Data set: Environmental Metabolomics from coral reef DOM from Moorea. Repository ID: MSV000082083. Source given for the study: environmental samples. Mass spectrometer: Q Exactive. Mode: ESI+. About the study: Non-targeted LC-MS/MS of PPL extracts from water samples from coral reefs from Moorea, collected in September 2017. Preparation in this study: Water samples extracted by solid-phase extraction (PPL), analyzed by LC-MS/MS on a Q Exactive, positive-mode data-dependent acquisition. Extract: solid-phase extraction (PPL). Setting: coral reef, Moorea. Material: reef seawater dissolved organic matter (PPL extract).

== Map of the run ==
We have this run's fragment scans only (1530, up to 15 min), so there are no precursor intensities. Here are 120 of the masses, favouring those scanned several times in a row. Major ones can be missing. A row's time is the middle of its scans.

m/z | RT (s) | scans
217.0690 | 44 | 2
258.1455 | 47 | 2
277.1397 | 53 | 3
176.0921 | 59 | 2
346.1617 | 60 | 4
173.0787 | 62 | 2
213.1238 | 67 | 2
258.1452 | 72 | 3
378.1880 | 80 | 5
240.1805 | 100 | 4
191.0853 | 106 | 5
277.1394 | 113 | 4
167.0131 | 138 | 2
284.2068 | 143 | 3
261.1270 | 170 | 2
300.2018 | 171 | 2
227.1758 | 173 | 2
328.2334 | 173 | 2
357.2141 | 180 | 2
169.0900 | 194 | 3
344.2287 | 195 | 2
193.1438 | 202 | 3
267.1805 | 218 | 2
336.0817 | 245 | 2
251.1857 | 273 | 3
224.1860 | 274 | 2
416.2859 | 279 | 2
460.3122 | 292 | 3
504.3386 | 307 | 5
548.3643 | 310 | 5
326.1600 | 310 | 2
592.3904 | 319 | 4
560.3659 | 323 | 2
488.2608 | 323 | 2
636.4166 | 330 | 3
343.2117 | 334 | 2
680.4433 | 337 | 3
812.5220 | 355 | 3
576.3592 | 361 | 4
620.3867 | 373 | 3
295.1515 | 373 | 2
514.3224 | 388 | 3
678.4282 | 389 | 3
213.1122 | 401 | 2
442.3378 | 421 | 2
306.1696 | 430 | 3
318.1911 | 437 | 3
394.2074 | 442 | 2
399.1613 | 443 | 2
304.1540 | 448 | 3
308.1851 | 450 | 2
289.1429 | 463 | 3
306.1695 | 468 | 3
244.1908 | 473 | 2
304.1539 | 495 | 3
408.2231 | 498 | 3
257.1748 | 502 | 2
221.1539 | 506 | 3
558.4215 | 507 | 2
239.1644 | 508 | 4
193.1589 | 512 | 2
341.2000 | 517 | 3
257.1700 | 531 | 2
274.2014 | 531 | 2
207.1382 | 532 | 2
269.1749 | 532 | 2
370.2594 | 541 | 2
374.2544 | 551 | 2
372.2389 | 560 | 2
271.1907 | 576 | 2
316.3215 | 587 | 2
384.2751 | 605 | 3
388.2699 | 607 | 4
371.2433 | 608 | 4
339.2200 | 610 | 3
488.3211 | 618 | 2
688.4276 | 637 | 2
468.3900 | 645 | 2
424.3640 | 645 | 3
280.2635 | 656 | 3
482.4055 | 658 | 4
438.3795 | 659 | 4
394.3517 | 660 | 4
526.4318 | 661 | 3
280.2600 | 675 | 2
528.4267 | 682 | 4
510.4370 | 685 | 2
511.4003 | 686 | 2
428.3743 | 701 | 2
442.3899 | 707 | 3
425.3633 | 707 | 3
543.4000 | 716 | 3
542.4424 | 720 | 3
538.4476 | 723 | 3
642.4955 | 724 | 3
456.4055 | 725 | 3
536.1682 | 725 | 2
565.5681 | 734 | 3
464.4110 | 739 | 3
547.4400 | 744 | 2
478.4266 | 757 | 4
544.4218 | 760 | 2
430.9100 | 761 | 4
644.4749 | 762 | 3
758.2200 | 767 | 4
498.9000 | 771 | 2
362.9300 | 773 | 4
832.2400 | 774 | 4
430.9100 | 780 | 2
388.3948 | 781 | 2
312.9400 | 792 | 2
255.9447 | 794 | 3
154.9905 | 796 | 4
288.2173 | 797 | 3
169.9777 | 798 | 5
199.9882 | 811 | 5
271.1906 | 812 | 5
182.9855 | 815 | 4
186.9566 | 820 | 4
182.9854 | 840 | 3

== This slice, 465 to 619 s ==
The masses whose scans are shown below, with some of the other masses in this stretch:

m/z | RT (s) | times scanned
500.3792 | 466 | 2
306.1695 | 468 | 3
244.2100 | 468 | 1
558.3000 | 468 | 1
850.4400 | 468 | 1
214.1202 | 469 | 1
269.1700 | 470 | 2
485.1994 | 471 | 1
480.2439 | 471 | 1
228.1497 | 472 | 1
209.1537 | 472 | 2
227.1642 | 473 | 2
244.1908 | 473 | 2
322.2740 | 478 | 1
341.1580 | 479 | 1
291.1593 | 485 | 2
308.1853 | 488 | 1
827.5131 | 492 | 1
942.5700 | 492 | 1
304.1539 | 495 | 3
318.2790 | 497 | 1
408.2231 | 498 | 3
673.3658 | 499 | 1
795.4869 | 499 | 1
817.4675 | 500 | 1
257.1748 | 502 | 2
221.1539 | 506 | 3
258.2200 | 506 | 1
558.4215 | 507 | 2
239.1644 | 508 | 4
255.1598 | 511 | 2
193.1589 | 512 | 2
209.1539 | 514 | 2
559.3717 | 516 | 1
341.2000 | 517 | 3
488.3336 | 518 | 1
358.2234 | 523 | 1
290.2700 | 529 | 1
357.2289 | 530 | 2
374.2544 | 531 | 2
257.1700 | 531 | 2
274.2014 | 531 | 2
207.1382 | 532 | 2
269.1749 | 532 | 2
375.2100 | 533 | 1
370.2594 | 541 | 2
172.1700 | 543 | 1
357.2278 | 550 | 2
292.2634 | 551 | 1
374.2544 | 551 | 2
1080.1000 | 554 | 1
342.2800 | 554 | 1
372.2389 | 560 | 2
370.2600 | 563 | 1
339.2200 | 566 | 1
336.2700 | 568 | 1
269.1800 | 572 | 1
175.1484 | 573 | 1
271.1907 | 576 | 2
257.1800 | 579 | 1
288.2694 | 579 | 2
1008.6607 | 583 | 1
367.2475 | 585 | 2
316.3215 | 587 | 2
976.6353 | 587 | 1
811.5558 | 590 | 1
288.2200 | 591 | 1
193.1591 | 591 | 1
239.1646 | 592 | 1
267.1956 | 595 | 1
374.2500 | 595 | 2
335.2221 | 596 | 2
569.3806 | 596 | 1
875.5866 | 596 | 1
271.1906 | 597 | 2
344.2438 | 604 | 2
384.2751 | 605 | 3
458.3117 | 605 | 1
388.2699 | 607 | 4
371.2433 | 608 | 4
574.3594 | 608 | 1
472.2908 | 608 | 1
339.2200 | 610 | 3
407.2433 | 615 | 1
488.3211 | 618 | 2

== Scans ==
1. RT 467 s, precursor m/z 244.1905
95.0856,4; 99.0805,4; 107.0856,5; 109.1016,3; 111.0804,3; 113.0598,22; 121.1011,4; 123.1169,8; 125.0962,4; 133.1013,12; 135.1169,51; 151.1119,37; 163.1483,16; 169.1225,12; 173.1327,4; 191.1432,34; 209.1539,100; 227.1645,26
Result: Ion C13H26NO3+, likely [M+NH4]+ of C13H22O3; structure open.
Annotated peaks:
m/z 227.1645 C13H23O3+ (NH3 lost)
m/z 209.1539 C13H21O2+ (H2O + NH3 lost)
m/z 191.1432 C13H19O+ (2 H2O + NH3 lost)
m/z 173.1327 C13H17+
m/z 169.1225 C10H17O2+ (C3H9NO lost)
m/z 163.1483 C12H19+
m/z 151.1119 C10H15O+
m/z 135.1169 C10H15+
m/z 133.1013 C10H13+
m/z 125.0962 C8H13O+
m/z 123.1169 C9H15+
m/z 121.1011 C9H13+
m/z 113.0598 C6H9O2+
m/z 107.0856 C8H11+

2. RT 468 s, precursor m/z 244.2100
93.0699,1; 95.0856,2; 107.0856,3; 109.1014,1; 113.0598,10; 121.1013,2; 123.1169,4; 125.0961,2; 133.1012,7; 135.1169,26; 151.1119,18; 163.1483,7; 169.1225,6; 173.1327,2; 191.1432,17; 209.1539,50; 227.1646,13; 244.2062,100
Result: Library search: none. Formula: undetermined.

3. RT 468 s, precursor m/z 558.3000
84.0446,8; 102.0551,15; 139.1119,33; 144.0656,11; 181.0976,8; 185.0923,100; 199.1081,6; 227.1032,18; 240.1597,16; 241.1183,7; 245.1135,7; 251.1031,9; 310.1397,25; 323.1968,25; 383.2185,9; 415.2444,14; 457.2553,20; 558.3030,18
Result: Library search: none. Formula: undetermined. Low-mass fragments fit 144.0656 C6H10NO3+, 139.1119 C9H15O+, 102.0551 C4H8NO2+, 84.0446 C4H6NO+.

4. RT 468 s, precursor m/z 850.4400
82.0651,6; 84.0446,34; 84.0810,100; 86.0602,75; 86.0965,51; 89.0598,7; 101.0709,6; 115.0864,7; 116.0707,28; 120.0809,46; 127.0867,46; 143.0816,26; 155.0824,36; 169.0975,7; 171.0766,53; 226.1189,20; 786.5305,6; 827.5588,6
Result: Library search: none. Formula: undetermined. Low-mass fragments fit 171.0766 C7H11N2O3+, 169.0975 C8H13N2O2+, 143.0816 C6H11N2O2+, 127.0867 C6H11N2O+, 120.0809 C8H10N+, 116.0707 C5H10NO2+, 115.0864 C5H11N2O+, 101.0709 C4H9N2O+, 89.0598 C4H9O2+, 86.0965 C5H12N+, 86.0602 C4H8NO+, 84.0810 C5H10N+, 84.0446 C4H6NO+, 82.0651 C5H8N+. Commonly read as 120.0809 (phenylalanine immonium), 86.0965 (leucine or isoleucine immonium), 84.0810 (lysine or pipecolate immonium), though other structures fit.

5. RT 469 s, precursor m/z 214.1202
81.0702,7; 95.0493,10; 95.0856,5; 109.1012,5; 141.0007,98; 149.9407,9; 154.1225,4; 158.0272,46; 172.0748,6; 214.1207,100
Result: Ion formula probably C12H17NNaO+. Another ion of the same compound would help confirm this.

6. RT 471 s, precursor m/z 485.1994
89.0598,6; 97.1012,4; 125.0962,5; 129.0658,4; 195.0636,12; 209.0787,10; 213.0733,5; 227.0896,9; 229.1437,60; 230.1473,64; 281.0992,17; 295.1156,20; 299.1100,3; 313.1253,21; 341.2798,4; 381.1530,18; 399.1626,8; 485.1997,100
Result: Ion C21H34NaO11+, likely [M+Na]+ of C21H34O11; structure open. Class: Carboxylic acids and derivatives.
Annotated peaks:
m/z 485.1997 C21H34NaO11+ precursor
m/z 399.1626 C17H28NaO9+ (C4H6O2 lost)
m/z 381.1530 C17H26NaO8+
m/z 313.1253 C13H22NaO7+
m/z 299.1100 C12H20NaO7+
m/z 295.1156 C13H20NaO6+
m/z 281.0992 C12H18NaO6+
m/z 229.1437 C12H21O4+
m/z 227.0896 C9H16NaO5+
m/z 213.0733 C8H14NaO5+
m/z 209.0787 C9H14NaO4+
m/z 195.0636 C8H12NaO4+
m/z 125.0962 C8H13O+
m/z 97.1012 C7H13+
m/z 89.0598 C4H9O2+

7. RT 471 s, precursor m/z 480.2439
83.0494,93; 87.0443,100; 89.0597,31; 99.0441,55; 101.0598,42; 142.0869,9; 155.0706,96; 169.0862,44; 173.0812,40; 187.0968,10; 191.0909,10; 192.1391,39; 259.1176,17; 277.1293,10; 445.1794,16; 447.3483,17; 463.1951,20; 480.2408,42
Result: Elutes with scan 6, and the two masses fit one molecule, C21H34O11, as [M+Na]+ there and [M+NH4]+ here. So this ion is probably C21H38NO11+.
Annotated peaks:
m/z 480.2408 C21H38NO11+ precursor
m/z 277.1293 C12H21O7+
m/z 259.1176 C12H19O6+
m/z 192.1391 C12H18NO+
m/z 191.0909 C8H15O5+
m/z 187.0968 C9H15O4+
m/z 173.0812 C8H13O4+
m/z 169.0862 C9H13O3+
m/z 155.0706 C8H11O3+
m/z 101.0598 C5H9O2+
m/z 99.0441 C5H7O2+
m/z 89.0597 C4H9O2+
m/z 87.0443 C4H7O2+
m/z 83.0494 C5H7O+

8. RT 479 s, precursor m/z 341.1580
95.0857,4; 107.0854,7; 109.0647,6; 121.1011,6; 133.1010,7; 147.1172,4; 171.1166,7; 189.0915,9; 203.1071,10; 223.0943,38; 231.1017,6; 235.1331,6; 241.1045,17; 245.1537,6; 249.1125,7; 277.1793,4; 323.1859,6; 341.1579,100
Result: Ion C15H26NaO7+, likely [M+Na]+ of C15H26O7; structure open. Another ion of the same compound would help confirm this.
Annotated peaks:
m/z 341.1579 C15H26NaO7+ precursor
m/z 249.1125 C14H17O4+
m/z 241.1045 C10H18NaO5+
m/z 235.1331 C14H19O3+
m/z 231.1017 C14H15O3+
m/z 223.0943 C10H16NaO4+
m/z 203.1071 C13H15O2+
m/z 189.0915 C12H13O2+
m/z 171.1166 C13H15+
m/z 147.1172 C11H15+
m/z 133.1010 C10H13+
m/z 121.1011 C9H13+
m/z 109.0647 C7H9O+
m/z 107.0854 C8H11+
m/z 95.0857 C7H11+

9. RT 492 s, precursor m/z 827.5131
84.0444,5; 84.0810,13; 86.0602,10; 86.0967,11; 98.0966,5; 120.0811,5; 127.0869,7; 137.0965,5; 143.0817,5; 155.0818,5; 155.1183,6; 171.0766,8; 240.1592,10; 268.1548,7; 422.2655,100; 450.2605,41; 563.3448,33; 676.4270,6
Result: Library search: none. Formula: undetermined. Low-mass fragments fit 171.0766 C7H11N2O3+, 155.1183 C8H15N2O+, 137.0965 C9H13O+, 127.0869 C6H11N2O+, 98.0966 C6H12N+, 86.0967 C5H12N+, 86.0602 C4H8NO+, 84.0810 C5H10N+.

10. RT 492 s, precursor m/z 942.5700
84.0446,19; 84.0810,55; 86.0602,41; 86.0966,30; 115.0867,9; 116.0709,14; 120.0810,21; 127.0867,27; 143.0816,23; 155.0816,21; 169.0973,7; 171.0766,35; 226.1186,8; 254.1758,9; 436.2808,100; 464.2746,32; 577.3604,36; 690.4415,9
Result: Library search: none. Formula: undetermined. Low-mass fragments fit 171.0766 C7H11N2O3+, 169.0973 C8H13N2O2+, 155.0816 C7H11N2O2+, 143.0816 C6H11N2O2+, 127.0867 C6H11N2O+, 120.0810 C8H10N+, 116.0709 C5H10NO2+, 115.0867 C5H11N2O+, 86.0966 C5H12N+, 86.0602 C4H8NO+, 84.0810 C5H10N+, 84.0446 C4H6NO+. Commonly read as 120.0810 (phenylalanine immonium), 86.0966 (leucine or isoleucine immonium), 84.0810 (lysine or pipecolate immonium), though other structures fit.

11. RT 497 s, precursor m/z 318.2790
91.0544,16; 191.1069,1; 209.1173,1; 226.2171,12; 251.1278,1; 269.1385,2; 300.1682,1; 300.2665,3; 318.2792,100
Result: Ion formula C21H36NO+; adduct and structure open. This scan alone may not settle the call.
Annotated peaks:
m/z 318.2792 C21H36NO+ precursor
m/z 226.2171 C14H28NO+ (C7H8 lost)
m/z 91.0544 C7H7+

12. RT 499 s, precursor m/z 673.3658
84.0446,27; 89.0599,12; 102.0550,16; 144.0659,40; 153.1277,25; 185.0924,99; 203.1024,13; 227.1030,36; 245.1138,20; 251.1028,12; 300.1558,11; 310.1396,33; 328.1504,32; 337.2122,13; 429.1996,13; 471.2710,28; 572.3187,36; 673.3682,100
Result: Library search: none. Candidate ion formulas, none certain: C31H53N4O12+, score 0.11. Low-mass fragments fit 153.1277 C10H17O+, 144.0659 C6H10NO3+, 102.0550 C4H8NO2+, 89.0599 C4H9O2+, 84.0446 C4H6NO+. Commonly read as 84.0446 (glutamate or glutamine fragment), though other structures fit.

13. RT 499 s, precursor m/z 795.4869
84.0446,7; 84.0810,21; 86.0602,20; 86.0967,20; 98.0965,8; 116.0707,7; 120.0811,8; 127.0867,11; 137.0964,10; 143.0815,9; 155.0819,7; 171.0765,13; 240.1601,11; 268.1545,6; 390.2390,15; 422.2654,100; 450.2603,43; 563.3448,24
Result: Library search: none. Formula: undetermined. Low-mass fragments fit 171.0765 C7H11N2O3+, 155.0819 C7H11N2O2+, 143.0815 C6H11N2O2+, 137.0964 C9H13O+, 127.0867 C6H11N2O+, 120.0811 C8H10N+, 116.0707 C5H10NO2+, 98.0965 C6H12N+, 86.0967 C5H12N+, 86.0602 C4H8NO+, 84.0810 C5H10N+, 84.0446 C4H6NO+. Commonly read as 86.0967 (leucine or isoleucine immonium), 84.0810 (lysine or pipecolate immonium), though other structures fit.

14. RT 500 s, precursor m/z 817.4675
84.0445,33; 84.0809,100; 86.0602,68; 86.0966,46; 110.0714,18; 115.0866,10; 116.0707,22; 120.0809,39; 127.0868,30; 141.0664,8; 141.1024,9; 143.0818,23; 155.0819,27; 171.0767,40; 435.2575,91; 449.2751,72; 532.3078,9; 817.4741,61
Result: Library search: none. Formula: undetermined. Low-mass fragments fit 171.0767 C7H11N2O3+, 155.0819 C7H11N2O2+, 143.0818 C6H11N2O2+, 141.1024 C7H13N2O+, 141.0664 C6H9N2O2+, 127.0868 C6H11N2O+, 120.0809 C8H10N+, 116.0707 C5H10NO2+, 115.0866 C5H11N2O+, 110.0714 C5H8N3+, 86.0966 C5H12N+, 86.0602 C4H8NO+, 84.0809 C5H10N+, 84.0445 C4H6NO+. Commonly read as 120.0809 (phenylalanine immonium), 110.0714 (histidine immonium), 86.0966 (leucine or isoleucine immonium), though other structures fit.

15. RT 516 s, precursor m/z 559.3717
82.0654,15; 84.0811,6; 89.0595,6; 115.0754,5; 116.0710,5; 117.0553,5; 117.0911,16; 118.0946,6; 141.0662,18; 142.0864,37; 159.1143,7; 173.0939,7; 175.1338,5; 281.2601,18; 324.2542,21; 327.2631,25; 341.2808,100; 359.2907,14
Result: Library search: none. Formula: undetermined. Low-mass fragments fit 142.0864 C7H12NO2+, 141.0662 C6H9N2O2+, 117.0911 C6H13O2+, 117.0553 C5H9O3+, 89.0595 C4H9O2+, 84.0811 C5H10N+, 82.0654 C5H8N+.

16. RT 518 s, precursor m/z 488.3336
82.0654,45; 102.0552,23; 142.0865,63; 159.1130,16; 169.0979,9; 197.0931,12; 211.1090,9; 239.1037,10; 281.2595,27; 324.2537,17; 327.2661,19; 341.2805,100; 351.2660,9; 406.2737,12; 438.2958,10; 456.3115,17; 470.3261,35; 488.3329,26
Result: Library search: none. Candidate ion formulas, none certain: C24H46N3O7+, score 0.57. If right, neutral C24H45N3O7, [M+H]+. If C24H46N3O7+: peaks explained: 438.2958 C23H40N3O5+, 341.2805 C19H37N2O3+, 324.2537 C19H34NO3+, 281.2595 C17H33N2O+, 239.1037 C11H15N2O4+, 197.0931 C9H13N2O3+, 169.0979 C8H13N2O2+, 159.1130 C7H15N2O2+, 142.0865 C7H12NO2+, 102.0552 C4H8NO2+, 82.0654 C5H8N+.

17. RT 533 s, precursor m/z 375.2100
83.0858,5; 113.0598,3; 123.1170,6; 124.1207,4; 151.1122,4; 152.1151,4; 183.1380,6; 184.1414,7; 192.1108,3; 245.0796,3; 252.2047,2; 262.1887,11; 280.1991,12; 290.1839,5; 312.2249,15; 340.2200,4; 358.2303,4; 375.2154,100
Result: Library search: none. Formula: undetermined. Low-mass fragments fit 151.1122 C10H15O+, 123.1170 C9H15+, 113.0598 C6H9O2+, 83.0858 C6H11+.

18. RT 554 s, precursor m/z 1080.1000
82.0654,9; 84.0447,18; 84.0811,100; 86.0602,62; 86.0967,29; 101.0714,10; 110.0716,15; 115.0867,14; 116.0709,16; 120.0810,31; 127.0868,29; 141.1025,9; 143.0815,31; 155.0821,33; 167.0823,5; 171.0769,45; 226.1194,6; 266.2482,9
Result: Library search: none. Formula: undetermined. Low-mass fragments fit 171.0769 C7H11N2O3+, 167.0823 C8H11N2O2+, 155.0821 C7H11N2O2+, 143.0815 C6H11N2O2+, 141.1025 C7H13N2O+, 127.0868 C6H11N2O+, 120.0810 C8H10N+, 116.0709 C5H10NO2+, 115.0867 C5H11N2O+, 110.0716 C5H8N3+, 101.0714 C4H9N2O+, 86.0967 C5H12N+, 86.0602 C4H8NO+, 84.0811 C5H10N+, 84.0447 C4H6NO+, 82.0654 C5H8N+. Commonly read as 120.0810 (phenylalanine immonium), 86.0967 (leucine or isoleucine immonium), 84.0811 (lysine or pipecolate immonium), though other structures fit.

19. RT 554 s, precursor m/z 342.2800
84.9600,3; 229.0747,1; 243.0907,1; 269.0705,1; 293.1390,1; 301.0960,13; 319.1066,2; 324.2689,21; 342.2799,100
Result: Ion formula probably C23H36NO+.
Annotated peaks:
m/z 342.2799 C23H36NO+ precursor
m/z 324.2689 C23H34N+ (H2O lost)

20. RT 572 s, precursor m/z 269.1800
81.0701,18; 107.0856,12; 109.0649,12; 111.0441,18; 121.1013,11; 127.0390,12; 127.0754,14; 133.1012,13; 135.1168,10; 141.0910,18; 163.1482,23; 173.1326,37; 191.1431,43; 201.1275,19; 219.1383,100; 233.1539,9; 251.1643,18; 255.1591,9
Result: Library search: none. Formula: undetermined. Low-mass fragments fit 163.1482 C12H19+, 81.0701 C6H9+.

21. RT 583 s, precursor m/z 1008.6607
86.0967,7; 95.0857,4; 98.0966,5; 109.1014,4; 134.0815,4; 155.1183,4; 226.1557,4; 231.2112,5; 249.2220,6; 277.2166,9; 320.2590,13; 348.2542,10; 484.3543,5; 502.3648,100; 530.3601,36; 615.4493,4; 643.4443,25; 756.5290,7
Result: [M+H]+ of C51H89N7O13; a weak lead is Surfactin A, CC(C)CCCCCCCC1CC(=O)NC(CCC(=O)O)C(=O)NC(CC(C)C)C(=O)NC(CC(C)C)C(=O)NC(C(C)C)C(=O)NC(CC(=O)O)C(=O)NC(CC(C)C)C(=O)NC(CC(C)C)C(=O)O1 or something close to it.
Annotated peaks:
m/z 484.3543 C29H46N3O3+
m/z 348.2542 C21H34NO3+
m/z 320.2590 C20H34NO2+
m/z 277.2166 C18H29O2+
m/z 249.2220 C17H29O+
m/z 231.2112 C17H27+
m/z 155.1183 C8H15N2O+
m/z 98.0966 C6H12N+
m/z 95.0857 C7H11+
m/z 86.0967 C5H12N+

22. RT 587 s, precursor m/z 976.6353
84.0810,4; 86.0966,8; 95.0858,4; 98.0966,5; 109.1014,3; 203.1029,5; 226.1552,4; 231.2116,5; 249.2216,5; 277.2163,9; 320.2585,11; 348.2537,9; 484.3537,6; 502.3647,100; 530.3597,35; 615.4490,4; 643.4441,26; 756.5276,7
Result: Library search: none. Formula: undetermined. Low-mass fragments fit 98.0966 C6H12N+, 86.0966 C5H12N+.

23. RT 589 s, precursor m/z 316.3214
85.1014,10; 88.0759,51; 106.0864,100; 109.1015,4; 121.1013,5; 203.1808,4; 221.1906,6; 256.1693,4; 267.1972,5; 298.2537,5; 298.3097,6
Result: Ion formula C19H42NO2+; adduct and structure open.
Annotated peaks:
m/z 121.1013 C9H13+
m/z 85.1014 C6H13+

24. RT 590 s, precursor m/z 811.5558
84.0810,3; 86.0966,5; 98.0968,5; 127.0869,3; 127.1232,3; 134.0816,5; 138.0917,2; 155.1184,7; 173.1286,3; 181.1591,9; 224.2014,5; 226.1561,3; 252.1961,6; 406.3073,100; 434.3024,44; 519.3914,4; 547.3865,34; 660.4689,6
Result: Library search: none. Formula: undetermined. Low-mass fragments fit 155.1184 C8H15N2O+, 134.0816 C5H12NO3+.

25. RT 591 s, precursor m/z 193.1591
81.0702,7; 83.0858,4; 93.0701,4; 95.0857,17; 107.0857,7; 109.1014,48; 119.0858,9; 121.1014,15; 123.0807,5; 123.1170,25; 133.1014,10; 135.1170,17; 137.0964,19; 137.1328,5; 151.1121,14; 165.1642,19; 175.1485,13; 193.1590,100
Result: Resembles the [M+H-H2O]+ spectrum of 3-(2-methylpropyl)-3a,4,5,6-tetrahydro-2-benzofuran-1(3h)-one (CC(C)CC1OC(=O)C2=CCCCC21, m/z 177.1274); the precursor differs by +CH4. 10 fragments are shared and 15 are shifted. That gives C13H21O+. Treat the relationship as a lead only.
Annotated peaks:
m/z 193.1590 C13H21O+ precursor
m/z 175.1485 C13H19+ (H2O lost)
m/z 165.1642 C12H21+ (CO lost)
m/z 151.1121 C10H15O+ (C3H6 lost)
m/z 137.1328 C10H17+ (C3H4O lost)
m/z 137.0964 C9H13O+ (C4H8 lost)
m/z 135.1170 C10H15+ (C3H6O lost)
m/z 133.1014 C10H13+ (C3H8O lost)
m/z 123.1170 C9H15+ (C4H6O lost)
m/z 123.0807 C8H11O+ (C5H10 lost)
m/z 121.1014 C9H13+ (C4H8O lost)
m/z 119.0858 C9H11+ (C4H10O lost)
m/z 109.1014 C8H13+ (C5H8O lost)
m/z 107.0857 C8H11+ (C5H10O lost)
m/z 95.0857 C7H11+ (C6H10O lost)
m/z 93.0701 C7H9+
m/z 83.0858 C6H11+
m/z 81.0702 C6H9+

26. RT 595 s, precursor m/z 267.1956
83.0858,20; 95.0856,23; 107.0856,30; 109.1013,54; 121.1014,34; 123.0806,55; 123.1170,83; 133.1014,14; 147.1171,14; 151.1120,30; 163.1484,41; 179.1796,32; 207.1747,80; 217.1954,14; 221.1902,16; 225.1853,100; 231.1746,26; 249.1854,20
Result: Ion formula C16H27O3+; adduct and structure open.
Annotated peaks:
m/z 249.1854 C16H25O2+ (H2O lost)
m/z 231.1746 C16H23O+ (2 H2O lost)
m/z 225.1853 C14H25O2+ (C2H2O lost)
m/z 221.1902 C15H25O+ (CH2O2 lost)
m/z 207.1747 C14H23O+ (C2H4O2 lost)
m/z 179.1796 C13H23+ (C3H4O3 lost)
m/z 163.1484 C12H19+
m/z 151.1120 C10H15O+
m/z 147.1171 C11H15+
m/z 133.1014 C10H13+
m/z 123.1170 C9H15+
m/z 123.0806 C8H11O+
m/z 121.1014 C9H13+
m/z 109.1013 C8H13+
m/z 107.0856 C8H11+
m/z 95.0856 C7H11+
m/z 83.0858 C6H11+

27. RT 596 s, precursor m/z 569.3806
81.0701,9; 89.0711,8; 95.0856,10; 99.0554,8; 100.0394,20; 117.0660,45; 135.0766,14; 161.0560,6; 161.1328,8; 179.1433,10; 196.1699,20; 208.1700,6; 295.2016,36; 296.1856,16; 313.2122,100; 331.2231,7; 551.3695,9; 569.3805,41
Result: Ion C30H53N2O8+, likely [M+H]+ of C30H52N2O8; structure open.
Annotated peaks:
m/z 569.3805 C30H53N2O8+ precursor
m/z 551.3695 C30H51N2O7+ (H2O lost)
m/z 331.2231 C16H31N2O5+
m/z 313.2122 C16H29N2O4+
m/z 296.1856 C16H26NO4+
m/z 295.2016 C16H27N2O3+
m/z 208.1700 C13H22NO+
m/z 196.1699 C12H22NO+
m/z 179.1433 C12H19O+
m/z 161.1328 C12H17+
m/z 161.0560 C5H9N2O4+
m/z 135.0766 C4H11N2O3+
m/z 117.0660 C4H9N2O2+
m/z 100.0394 C4H6NO2+
m/z 99.0554 C4H7N2O+
m/z 95.0856 C7H11+
m/z 89.0711 C3H9N2O+
m/z 81.0701 C6H9+

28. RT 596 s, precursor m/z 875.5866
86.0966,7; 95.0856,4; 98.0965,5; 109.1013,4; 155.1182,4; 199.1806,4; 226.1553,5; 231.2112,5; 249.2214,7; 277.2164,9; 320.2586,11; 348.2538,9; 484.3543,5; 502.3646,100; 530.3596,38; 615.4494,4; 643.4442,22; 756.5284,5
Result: A weak lead: LPE O-16:1, C21H44NO6P, [2M+H]+. Another ion of the same compound would help confirm this.
Annotated peaks:
m/z 502.3646 C27H53NO5P+
m/z 348.2538 C21H34NO3+
m/z 320.2586 C20H34NO2+
m/z 277.2164 C18H29O2+
m/z 249.2214 C17H29O+
m/z 231.2112 C17H27+
m/z 155.1182 C8H15N2O+
m/z 98.0965 C6H12N+
m/z 95.0856 C7H11+
m/z 86.0966 C5H12N+

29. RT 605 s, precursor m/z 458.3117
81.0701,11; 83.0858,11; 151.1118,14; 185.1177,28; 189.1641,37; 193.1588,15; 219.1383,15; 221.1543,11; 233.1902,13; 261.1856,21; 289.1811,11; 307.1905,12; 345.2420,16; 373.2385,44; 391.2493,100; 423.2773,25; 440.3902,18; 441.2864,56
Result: Ion formula probably C24H44NO7+.
Annotated peaks:
m/z 441.2864 C24H41O7+ (NH3 lost)
m/z 391.2493 C23H35O5+
m/z 373.2385 C23H33O4+
m/z 345.2420 C22H33O3+
m/z 233.1902 C16H25O+
m/z 221.1543 C14H21O2+
m/z 219.1383 C14H19O2+
m/z 193.1588 C13H21O+
m/z 189.1641 C14H21+
m/z 185.1177 C10H17O3+
m/z 151.1118 C10H15O+
m/z 83.0858 C6H11+
m/z 81.0701 C6H9+

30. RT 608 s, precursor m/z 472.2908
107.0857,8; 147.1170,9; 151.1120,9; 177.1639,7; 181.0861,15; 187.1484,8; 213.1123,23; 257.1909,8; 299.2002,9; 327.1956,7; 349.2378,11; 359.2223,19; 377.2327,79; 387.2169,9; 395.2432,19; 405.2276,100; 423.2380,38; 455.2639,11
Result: Ion C24H42NO8+, likely [M+NH4]+ of C24H38O8; structure open.
Annotated peaks:
m/z 455.2639 C24H39O8+ (NH3 lost)
m/z 423.2380 C23H35O7+
m/z 405.2276 C23H33O6+
m/z 395.2432 C22H35O6+ (C2H7NO2 lost)
m/z 387.2169 C23H31O5+
m/z 377.2327 C22H33O5+
m/z 359.2223 C22H31O4+
m/z 349.2378 C21H33O4+
m/z 327.1956 C21H27O3+
m/z 257.1909 C18H25O+
m/z 213.1123 C11H17O4+
m/z 187.1484 C14H19+
m/z 181.0861 C10H13O3+
m/z 177.1639 C13H21+
m/z 151.1120 C10H15O+
m/z 147.1170 C11H15+
m/z 107.0857 C8H11+

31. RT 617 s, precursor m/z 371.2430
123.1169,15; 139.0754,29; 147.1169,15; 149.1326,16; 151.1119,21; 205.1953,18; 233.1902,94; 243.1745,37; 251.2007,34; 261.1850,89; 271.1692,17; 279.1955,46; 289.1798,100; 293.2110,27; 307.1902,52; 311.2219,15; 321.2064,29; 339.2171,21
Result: Ion C20H35O6+, likely [M+H]+ of C20H34O6; structure open.
Annotated peaks:
m/z 339.2171 C19H31O5+ (CH4O lost)
m/z 321.2064 C19H29O4+
m/z 311.2219 C18H31O4+ (C2H4O2 lost)
m/z 307.1902 C18H27O4+
m/z 293.2110 C18H29O3+ (C2H6O3 lost)
m/z 289.1798 C18H25O3+
m/z 279.1955 C17H27O3+ (C3H8O3 lost)
m/z 271.1692 C18H23O2+
m/z 261.1850 C17H25O2+
m/z 251.2007 C16H27O2+
m/z 243.1745 C17H23O+
m/z 233.1902 C16H25O+
m/z 205.1953 C15H25+
m/z 151.1119 C10H15O+
m/z 149.1326 C11H17+
m/z 147.1169 C11H15+
m/z 139.0754 C8H11O2+
m/z 123.1169 C9H15+

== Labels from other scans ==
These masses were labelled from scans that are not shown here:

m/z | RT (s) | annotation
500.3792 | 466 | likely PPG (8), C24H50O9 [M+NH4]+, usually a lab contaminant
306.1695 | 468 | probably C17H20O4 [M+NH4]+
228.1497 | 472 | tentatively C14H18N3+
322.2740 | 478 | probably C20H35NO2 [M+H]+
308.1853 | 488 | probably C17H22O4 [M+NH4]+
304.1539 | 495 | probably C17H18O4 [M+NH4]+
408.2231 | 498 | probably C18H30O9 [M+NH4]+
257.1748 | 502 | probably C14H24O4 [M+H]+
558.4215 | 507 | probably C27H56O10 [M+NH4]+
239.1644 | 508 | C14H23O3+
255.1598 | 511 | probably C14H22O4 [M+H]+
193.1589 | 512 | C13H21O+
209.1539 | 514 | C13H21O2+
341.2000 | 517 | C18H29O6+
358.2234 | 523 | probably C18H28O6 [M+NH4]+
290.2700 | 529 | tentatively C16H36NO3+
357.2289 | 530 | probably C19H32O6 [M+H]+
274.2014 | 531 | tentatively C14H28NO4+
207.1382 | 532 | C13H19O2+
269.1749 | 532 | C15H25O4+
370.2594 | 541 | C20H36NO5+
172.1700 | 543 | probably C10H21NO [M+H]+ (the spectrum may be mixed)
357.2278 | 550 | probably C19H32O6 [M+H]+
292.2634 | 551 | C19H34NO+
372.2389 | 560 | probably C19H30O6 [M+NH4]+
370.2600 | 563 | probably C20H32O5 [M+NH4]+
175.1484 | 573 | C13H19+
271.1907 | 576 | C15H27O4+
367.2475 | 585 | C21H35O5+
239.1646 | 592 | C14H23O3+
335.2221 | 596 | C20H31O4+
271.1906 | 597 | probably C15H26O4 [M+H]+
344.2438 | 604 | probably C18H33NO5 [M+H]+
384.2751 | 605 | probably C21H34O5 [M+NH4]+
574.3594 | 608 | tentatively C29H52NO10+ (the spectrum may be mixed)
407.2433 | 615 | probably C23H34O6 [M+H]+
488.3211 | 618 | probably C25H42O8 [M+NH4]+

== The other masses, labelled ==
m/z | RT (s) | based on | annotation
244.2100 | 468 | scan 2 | no label
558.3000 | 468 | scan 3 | no label
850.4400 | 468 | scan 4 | no label
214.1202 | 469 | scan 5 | tentatively C12H17NNaO+
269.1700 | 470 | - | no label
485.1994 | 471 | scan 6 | probably C21H34O11 [M+Na]+
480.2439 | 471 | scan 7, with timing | probably [M+NH4]+ of the molecule that gives 485.1994 (C21H34O11)
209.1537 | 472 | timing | probably [M+H-H2O]+ of the molecule that gives 244.1908 (C13H22O3)
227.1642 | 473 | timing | probably [M+H]+ of the molecule that gives 244.1908 (C13H22O3)
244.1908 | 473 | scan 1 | probably C13H22O3 [M+NH4]+
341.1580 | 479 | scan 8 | probably C15H26O7 [M+Na]+
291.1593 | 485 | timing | probably [M+H]+ of the molecule that gives 308.1853 (C17H22O4)
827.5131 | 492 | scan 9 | no label
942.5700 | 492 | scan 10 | no label
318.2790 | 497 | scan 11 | probably C21H36NO+
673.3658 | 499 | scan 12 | no label
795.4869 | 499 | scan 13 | no label
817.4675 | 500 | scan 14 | no label
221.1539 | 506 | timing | probably [M+H-2H2O]+ of the molecule that gives 257.1748 (C14H24O4)
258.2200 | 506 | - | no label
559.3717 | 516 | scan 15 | no label
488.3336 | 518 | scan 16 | no label
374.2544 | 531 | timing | probably [M+NH4]+ of the molecule that gives 357.2289 (C19H32O6)
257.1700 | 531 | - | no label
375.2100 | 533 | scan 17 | no label
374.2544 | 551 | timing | probably [M+NH4]+ of the molecule that gives 357.2278 (C19H32O6)
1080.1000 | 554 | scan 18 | no label
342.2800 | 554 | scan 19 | tentatively C23H36NO+
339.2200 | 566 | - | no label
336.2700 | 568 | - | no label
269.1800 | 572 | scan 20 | no label
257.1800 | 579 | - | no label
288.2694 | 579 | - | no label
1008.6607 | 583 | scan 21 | tentatively Surfactin A or an isomer, C51H89N7O13 [M+H]+
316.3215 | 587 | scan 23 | C19H42NO2+
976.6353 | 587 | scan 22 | no label
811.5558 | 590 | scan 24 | no label
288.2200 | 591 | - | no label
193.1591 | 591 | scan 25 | C13H21O+
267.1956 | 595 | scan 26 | C16H27O3+
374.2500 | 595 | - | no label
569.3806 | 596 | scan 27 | probably C30H52N2O8 [M+H]+
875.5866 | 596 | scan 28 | tentatively LPE O-16:1, C21H44NO6P [2M+H]+
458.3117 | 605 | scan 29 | tentatively C24H44NO7+
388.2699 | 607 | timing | probably [M+NH4]+ of the molecule that gives 371.2433 (C20H34O6)
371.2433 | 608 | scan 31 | probably C20H34O6 [M+H]+
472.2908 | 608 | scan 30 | probably C24H38O8 [M+NH4]+
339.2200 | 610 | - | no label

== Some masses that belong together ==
- At 471 s, 2 masses probably come from one molecule, C21H34O11: 485.1994 [M+Na]+ and 480.2439 [M+NH4]+.
- At 473 s, 3 masses probably come from one molecule, C13H22O3: 244.1908 [M+NH4]+, 227.1642 [M+H]+ and 209.1537 [M+H-H2O]+.
- At 488 s, 2 masses probably come from one molecule, C17H22O4: 308.1853 [M+NH4]+ and 291.1593 [M+H]+.
- At 502 s, 2 masses probably come from one molecule, C14H24O4: 257.1748 [M+H]+ and 221.1539 [M+H-2H2O]+.
- At 530 s, 2 masses probably come from one molecule, C19H32O6: 357.2289 [M+H]+ and 374.2544 [M+NH4]+.
- At 550 s, 2 masses probably come from one molecule, C19H32O6: 357.2278 [M+H]+ and 374.2544 [M+NH4]+.
- At 608 s, 2 masses probably come from one molecule, C20H34O6: 371.2433 [M+H]+ and 388.2699 [M+NH4]+.